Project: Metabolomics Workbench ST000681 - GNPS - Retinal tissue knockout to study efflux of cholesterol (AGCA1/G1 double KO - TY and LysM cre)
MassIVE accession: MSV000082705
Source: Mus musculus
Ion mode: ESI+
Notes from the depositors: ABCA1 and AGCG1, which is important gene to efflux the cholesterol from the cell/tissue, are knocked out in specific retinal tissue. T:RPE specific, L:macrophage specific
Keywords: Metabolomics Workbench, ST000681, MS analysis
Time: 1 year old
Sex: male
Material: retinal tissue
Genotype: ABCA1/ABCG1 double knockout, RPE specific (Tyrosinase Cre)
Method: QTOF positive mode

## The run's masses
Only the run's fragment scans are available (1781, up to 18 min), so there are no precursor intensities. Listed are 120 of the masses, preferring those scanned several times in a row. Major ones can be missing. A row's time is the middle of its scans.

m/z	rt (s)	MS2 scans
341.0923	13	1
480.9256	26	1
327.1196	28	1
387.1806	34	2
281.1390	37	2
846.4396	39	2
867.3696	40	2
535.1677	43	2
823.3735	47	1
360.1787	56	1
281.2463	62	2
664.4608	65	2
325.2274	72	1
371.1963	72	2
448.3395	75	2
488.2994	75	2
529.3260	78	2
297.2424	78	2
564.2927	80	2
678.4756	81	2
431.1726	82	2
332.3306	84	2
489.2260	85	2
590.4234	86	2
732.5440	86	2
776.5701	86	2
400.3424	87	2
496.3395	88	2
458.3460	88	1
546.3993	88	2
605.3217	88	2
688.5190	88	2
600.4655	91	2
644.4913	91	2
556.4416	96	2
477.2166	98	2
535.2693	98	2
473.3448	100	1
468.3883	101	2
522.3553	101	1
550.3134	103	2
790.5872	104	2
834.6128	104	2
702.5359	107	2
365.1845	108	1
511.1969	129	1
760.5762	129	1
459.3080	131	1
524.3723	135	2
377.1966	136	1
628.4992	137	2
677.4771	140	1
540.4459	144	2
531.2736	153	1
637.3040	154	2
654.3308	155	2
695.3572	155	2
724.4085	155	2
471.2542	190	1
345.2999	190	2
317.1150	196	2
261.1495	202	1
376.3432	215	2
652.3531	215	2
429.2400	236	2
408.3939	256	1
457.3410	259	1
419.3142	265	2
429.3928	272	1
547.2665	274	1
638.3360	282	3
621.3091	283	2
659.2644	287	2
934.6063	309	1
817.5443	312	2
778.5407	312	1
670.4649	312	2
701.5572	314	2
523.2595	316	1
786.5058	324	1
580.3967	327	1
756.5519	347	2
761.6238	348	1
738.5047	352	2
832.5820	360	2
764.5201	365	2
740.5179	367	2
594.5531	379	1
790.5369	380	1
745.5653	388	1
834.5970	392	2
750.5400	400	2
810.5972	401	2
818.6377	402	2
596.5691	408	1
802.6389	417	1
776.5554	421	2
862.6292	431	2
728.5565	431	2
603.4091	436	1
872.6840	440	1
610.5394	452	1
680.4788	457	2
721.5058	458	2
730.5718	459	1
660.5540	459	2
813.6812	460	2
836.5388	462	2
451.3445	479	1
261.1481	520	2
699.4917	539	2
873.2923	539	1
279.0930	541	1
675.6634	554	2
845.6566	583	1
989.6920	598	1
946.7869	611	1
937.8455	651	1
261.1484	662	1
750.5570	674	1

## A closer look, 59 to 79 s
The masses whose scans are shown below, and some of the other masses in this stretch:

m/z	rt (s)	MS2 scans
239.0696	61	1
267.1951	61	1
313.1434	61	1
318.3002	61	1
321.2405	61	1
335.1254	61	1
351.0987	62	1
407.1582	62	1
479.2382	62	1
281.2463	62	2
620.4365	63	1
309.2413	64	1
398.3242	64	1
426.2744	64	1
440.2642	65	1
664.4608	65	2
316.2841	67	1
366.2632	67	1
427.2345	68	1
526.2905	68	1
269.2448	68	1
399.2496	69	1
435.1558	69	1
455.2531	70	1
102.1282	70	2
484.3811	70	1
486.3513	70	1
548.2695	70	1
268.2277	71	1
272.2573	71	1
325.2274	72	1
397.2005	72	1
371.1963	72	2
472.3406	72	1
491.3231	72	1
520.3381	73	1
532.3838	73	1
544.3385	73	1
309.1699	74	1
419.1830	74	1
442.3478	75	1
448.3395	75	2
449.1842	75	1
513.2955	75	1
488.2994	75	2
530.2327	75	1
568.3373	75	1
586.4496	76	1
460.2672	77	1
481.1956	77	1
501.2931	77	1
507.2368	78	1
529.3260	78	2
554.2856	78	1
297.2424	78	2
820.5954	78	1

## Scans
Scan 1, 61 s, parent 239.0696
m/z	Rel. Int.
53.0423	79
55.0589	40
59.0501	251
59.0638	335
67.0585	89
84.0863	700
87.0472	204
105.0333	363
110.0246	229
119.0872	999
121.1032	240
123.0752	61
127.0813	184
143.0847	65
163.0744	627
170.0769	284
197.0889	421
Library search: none. No confident formula. Low-mass fragments fit 59.0501 C3H7O+.

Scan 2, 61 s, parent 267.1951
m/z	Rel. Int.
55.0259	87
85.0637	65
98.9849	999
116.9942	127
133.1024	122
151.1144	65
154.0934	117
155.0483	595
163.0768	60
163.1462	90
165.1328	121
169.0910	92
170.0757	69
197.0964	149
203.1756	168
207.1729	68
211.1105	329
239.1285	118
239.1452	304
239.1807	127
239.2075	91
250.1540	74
Best ion formula, uncertain: C16H27O3+. This spectrum alone may not be enough to confirm it. Some main peaks are unassigned, so the spectrum may be mixed.

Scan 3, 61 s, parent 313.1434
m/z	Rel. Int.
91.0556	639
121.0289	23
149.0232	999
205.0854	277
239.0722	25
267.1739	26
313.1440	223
Likely Benzyl butyl phthalate, CCCCOC(=O)c1ccccc1C(=O)OCc1ccccc1 or a close isomer (C19H20O4, [M+H]+). Class: Benzene and substituted derivatives.
Fragment ions: 91.0556 = C7H7+; 149.0232 = C8H5O3+ loss of C11H16O; 205.0854 = C12H13O3+ loss of C7H8O; 313.1440 = C19H21O4+ (precursor)
Ranked candidates for C19H20O4 [M+H]+: Benzyl butyl phthalate, CCCCOC(=O)c1ccccc1C(=O)OCc1ccccc1 0.45; other 0.55

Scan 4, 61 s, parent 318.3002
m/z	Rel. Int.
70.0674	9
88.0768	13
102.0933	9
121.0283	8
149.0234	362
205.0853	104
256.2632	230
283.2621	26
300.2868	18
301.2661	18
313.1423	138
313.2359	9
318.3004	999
The ion is C18H40NO3+.

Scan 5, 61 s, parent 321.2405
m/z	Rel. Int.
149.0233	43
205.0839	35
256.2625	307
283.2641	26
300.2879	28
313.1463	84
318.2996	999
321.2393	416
Best ion formula, uncertain: C18H34NaO3+. This ion alone may not settle the call. Some main peaks are unassigned, so the spectrum may be mixed.

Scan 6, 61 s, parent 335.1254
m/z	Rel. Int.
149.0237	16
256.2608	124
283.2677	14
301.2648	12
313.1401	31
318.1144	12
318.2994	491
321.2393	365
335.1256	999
The ion is C19H20NaO4+. This ion alone may not settle the call.

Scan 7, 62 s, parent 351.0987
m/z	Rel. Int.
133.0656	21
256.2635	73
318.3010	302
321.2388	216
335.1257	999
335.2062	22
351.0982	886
The ion is C19H20KO4+. This ion alone may not settle the call. Some main peaks are unassigned, so the spectrum may be mixed.

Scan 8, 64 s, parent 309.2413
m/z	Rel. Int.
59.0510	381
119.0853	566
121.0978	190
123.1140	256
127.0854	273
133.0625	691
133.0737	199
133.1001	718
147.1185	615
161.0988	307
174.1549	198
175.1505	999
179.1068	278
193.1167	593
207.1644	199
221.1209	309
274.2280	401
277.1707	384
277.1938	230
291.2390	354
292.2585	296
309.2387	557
Best ion formula, uncertain: C19H33O3+.

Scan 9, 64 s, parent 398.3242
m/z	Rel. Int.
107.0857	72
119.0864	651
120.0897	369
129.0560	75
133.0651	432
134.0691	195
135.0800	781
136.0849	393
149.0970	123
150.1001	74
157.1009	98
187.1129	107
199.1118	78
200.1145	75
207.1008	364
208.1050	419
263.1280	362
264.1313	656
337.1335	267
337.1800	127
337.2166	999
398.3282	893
Best ion formula, uncertain: C23H44NO4+.

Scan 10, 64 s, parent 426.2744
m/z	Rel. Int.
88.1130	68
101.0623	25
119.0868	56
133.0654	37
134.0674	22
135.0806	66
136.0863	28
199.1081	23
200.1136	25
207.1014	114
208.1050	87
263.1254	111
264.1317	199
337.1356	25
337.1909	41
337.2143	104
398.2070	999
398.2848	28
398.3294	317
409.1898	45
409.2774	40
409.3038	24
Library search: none. No confident formula. Low-mass fragments fit 119.0868 C9H11+, 88.1130 C5H14N+.

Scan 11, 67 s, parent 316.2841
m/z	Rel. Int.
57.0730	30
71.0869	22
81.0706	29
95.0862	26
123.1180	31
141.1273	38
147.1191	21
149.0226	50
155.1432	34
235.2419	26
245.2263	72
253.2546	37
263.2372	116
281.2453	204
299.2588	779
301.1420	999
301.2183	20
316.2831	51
Ion C18H38NO3+, likely [M+NH4]+ of C18H34O3; structure open.

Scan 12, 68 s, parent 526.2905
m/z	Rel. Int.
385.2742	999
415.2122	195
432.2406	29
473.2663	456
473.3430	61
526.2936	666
[M+H]+ of LPE 22:6, C27H44NO7P (rule-based lipid annotation).
Fragment ions: 385.2742 = C25H37O3+ loss of C2H8NO4P; 473.2663 = C24H42O7P+ loss of C3H3N; 526.2936 = C27H45NO7P+ (precursor)

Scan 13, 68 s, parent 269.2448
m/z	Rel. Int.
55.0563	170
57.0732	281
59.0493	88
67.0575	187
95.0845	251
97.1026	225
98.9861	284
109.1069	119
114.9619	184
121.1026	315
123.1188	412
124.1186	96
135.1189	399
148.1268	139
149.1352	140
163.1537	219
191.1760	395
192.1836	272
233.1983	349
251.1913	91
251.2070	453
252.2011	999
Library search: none. No confident formula. Low-mass fragments fit 59.0493 C3H7O+.

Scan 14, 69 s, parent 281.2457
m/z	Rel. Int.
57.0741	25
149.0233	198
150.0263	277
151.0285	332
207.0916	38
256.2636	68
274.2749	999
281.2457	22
Best ion formula, uncertain: C18H33O2+. This spectrum alone may not be enough to confirm it. Some main peaks are unassigned, so the spectrum may be mixed.

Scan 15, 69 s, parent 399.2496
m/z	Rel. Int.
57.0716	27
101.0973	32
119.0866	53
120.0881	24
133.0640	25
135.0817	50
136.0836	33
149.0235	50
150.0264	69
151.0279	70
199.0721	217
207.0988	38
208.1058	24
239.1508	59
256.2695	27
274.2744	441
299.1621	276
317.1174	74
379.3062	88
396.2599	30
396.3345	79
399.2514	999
The ion is C18H40O7P+.

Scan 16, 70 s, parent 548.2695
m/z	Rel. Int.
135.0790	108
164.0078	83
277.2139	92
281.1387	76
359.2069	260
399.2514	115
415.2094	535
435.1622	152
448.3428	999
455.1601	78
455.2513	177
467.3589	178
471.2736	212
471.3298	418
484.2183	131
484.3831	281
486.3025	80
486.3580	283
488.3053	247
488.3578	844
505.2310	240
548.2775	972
Comes out with scan 12, and together they fit one molecule, C27H44NO7P, as [M+H]+ there and [M+Na]+ here. The ion is then C27H44NNaO7P+.

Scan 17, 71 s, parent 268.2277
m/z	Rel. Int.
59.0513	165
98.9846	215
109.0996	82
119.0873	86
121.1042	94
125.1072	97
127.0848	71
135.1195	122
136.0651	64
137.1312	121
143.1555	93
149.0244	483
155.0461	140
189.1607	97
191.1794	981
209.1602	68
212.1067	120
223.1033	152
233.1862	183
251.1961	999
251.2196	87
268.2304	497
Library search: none. No confident formula.

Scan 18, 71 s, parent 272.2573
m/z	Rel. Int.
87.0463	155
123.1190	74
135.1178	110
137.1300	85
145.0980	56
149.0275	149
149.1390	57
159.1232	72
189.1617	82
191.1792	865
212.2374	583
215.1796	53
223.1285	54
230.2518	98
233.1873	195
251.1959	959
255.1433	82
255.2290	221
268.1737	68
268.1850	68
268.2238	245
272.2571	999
Best ion formula, uncertain: C16H34NO2+. A better scan would help confirm this.

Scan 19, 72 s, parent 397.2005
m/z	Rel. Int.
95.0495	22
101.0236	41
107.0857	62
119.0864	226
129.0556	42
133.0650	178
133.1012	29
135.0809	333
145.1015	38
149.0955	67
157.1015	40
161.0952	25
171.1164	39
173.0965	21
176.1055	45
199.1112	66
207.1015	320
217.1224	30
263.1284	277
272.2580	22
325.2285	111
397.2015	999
Best ion formula, uncertain: C24H29O5+.
Fragment ions: 95.0495 = C6H7O+; 101.0236 = C4H5O3+; 107.0857 = C8H11+; 119.0864 = C9H11+; 129.0556 = C6H9O3+; 133.0650 = C9H9O+; 133.1012 = C10H13+; 135.0809 = C9H11O+; 145.1015 = C11H13+; 149.0955 = C10H13O+; 157.1015 = C12H13+; 171.1164 = C13H15+; 173.0965 = C12H13O+; 199.1112 = C14H15O+ loss of C10H14O4; 207.1015 = C12H15O3+ loss of C12H14O2; 217.1224 = C14H17O2+ loss of C10H12O3; 263.1284 = C15H19O4+ loss of C9H10O; 397.2015 = C24H29O5+ (precursor)
Ranked candidates for C24H30O6 [M+H-H2O]+: Dimethyldibenzylidene sorbitol, Cc1ccc(C2OC3COC(c4ccc(C)c(C)c4)OC3C(C(O)CO)O2)cc1C 0.10; Cc1cc(C)cc(C2OC3COC(c4cc(C)cc(C)c4)OC3C(C(O)CO)O2)c1 0.03; other 0.87

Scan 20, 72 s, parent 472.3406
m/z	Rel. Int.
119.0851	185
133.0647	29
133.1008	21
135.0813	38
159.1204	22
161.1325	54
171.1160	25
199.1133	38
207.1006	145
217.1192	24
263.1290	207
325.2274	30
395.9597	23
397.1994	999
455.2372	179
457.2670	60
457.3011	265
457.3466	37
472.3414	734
The ion is C22H51NO7P+. Possibly formed in the source. Some main peaks are unassigned, so the spectrum may be mixed.

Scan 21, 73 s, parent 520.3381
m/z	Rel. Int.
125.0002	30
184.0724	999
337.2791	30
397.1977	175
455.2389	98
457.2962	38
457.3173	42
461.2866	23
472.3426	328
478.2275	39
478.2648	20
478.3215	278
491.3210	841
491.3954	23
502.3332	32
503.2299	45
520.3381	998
Ion C26H51NO7P+, likely [M+H]+ of C26H50NO7P; structure open.

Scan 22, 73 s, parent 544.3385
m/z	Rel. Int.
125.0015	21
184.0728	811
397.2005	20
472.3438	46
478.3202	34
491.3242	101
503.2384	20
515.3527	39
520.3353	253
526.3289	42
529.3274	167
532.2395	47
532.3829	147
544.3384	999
Ion C28H51NO7P+, likely [M+H]+ of C28H50NO7P; structure open. Class: Glycerophospholipids.
Fragment ions: 184.0728 = C5H15NO4P+; 526.3289 = C28H49NO6P+ loss of H2O; 544.3384 = C28H51NO7P+ (precursor)

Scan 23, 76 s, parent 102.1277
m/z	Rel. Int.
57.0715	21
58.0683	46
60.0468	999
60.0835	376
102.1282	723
Best ion formula, uncertain: C6H16N+. Some main peaks are unassigned, so the spectrum may be mixed.

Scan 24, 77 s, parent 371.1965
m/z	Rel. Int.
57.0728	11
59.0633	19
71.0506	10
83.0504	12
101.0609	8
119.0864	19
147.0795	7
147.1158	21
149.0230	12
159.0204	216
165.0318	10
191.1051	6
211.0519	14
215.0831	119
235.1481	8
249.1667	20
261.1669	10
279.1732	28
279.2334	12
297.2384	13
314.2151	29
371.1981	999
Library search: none. No confident formula. Low-mass fragments fit 119.0864 C9H11+, 83.0504 C5H7O+.

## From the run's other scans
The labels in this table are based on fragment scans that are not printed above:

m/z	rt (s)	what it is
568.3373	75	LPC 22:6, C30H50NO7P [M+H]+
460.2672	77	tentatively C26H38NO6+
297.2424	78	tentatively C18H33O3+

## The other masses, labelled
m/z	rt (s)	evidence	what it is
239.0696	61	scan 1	no label
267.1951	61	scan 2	tentatively C16H27O3+ (the spectrum may be mixed)
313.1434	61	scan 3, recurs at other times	likely Benzyl butyl phthalate or an isomer, C19H20O4 [M+H]+, usually a lab contaminant (perhaps background, or a peak's tail)
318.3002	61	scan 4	probably C18H40NO3+
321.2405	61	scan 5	tentatively C18H34NaO3+ (the spectrum may be mixed)
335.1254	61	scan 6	probably C19H20NaO4+
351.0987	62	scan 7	probably C19H20KO4+ (the spectrum may be mixed)
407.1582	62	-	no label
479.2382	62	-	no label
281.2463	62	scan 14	tentatively C18H33O2+ (the spectrum may be mixed)
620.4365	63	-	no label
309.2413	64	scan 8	tentatively C19H33O3+
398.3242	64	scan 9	tentatively C23H44NO4+
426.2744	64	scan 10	no label
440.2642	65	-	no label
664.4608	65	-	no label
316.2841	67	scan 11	probably C18H34O3 [M+NH4]+
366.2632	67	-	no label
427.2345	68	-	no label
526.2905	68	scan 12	LPE 22:6, C27H44NO7P [M+H]+
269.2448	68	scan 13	no label
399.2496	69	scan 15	probably C18H40O7P+
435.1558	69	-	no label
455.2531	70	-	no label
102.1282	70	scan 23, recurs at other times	tentatively C6H16N+ (the spectrum may be mixed) (perhaps background, or a peak's tail)
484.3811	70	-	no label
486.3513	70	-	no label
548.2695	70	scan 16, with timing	probably [M+Na]+ of the molecule that gives 526.2905 (LPE 22:6)
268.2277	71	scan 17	no label
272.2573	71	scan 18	tentatively C16H34NO2+
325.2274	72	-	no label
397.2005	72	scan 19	tentatively C24H29O5+
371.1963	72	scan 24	no label
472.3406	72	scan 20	probably C22H51NO7P+ (the spectrum may be mixed)
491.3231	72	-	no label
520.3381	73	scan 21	probably C26H50NO7P [M+H]+
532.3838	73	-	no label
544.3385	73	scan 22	probably C28H50NO7P [M+H]+
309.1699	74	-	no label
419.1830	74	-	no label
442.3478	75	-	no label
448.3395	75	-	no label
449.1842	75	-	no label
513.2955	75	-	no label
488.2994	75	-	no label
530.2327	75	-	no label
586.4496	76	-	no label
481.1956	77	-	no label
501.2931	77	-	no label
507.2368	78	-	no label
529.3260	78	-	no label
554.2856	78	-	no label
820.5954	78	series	likely a PEG-type polymer or detergent, one of a series with steps of C2H4O

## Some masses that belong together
- At 68 s, 2 masses probably come from one molecule, LPE 22:6 (C27H44NO7P): 526.2905 [M+H]+ and 548.2695 [M+Na]+.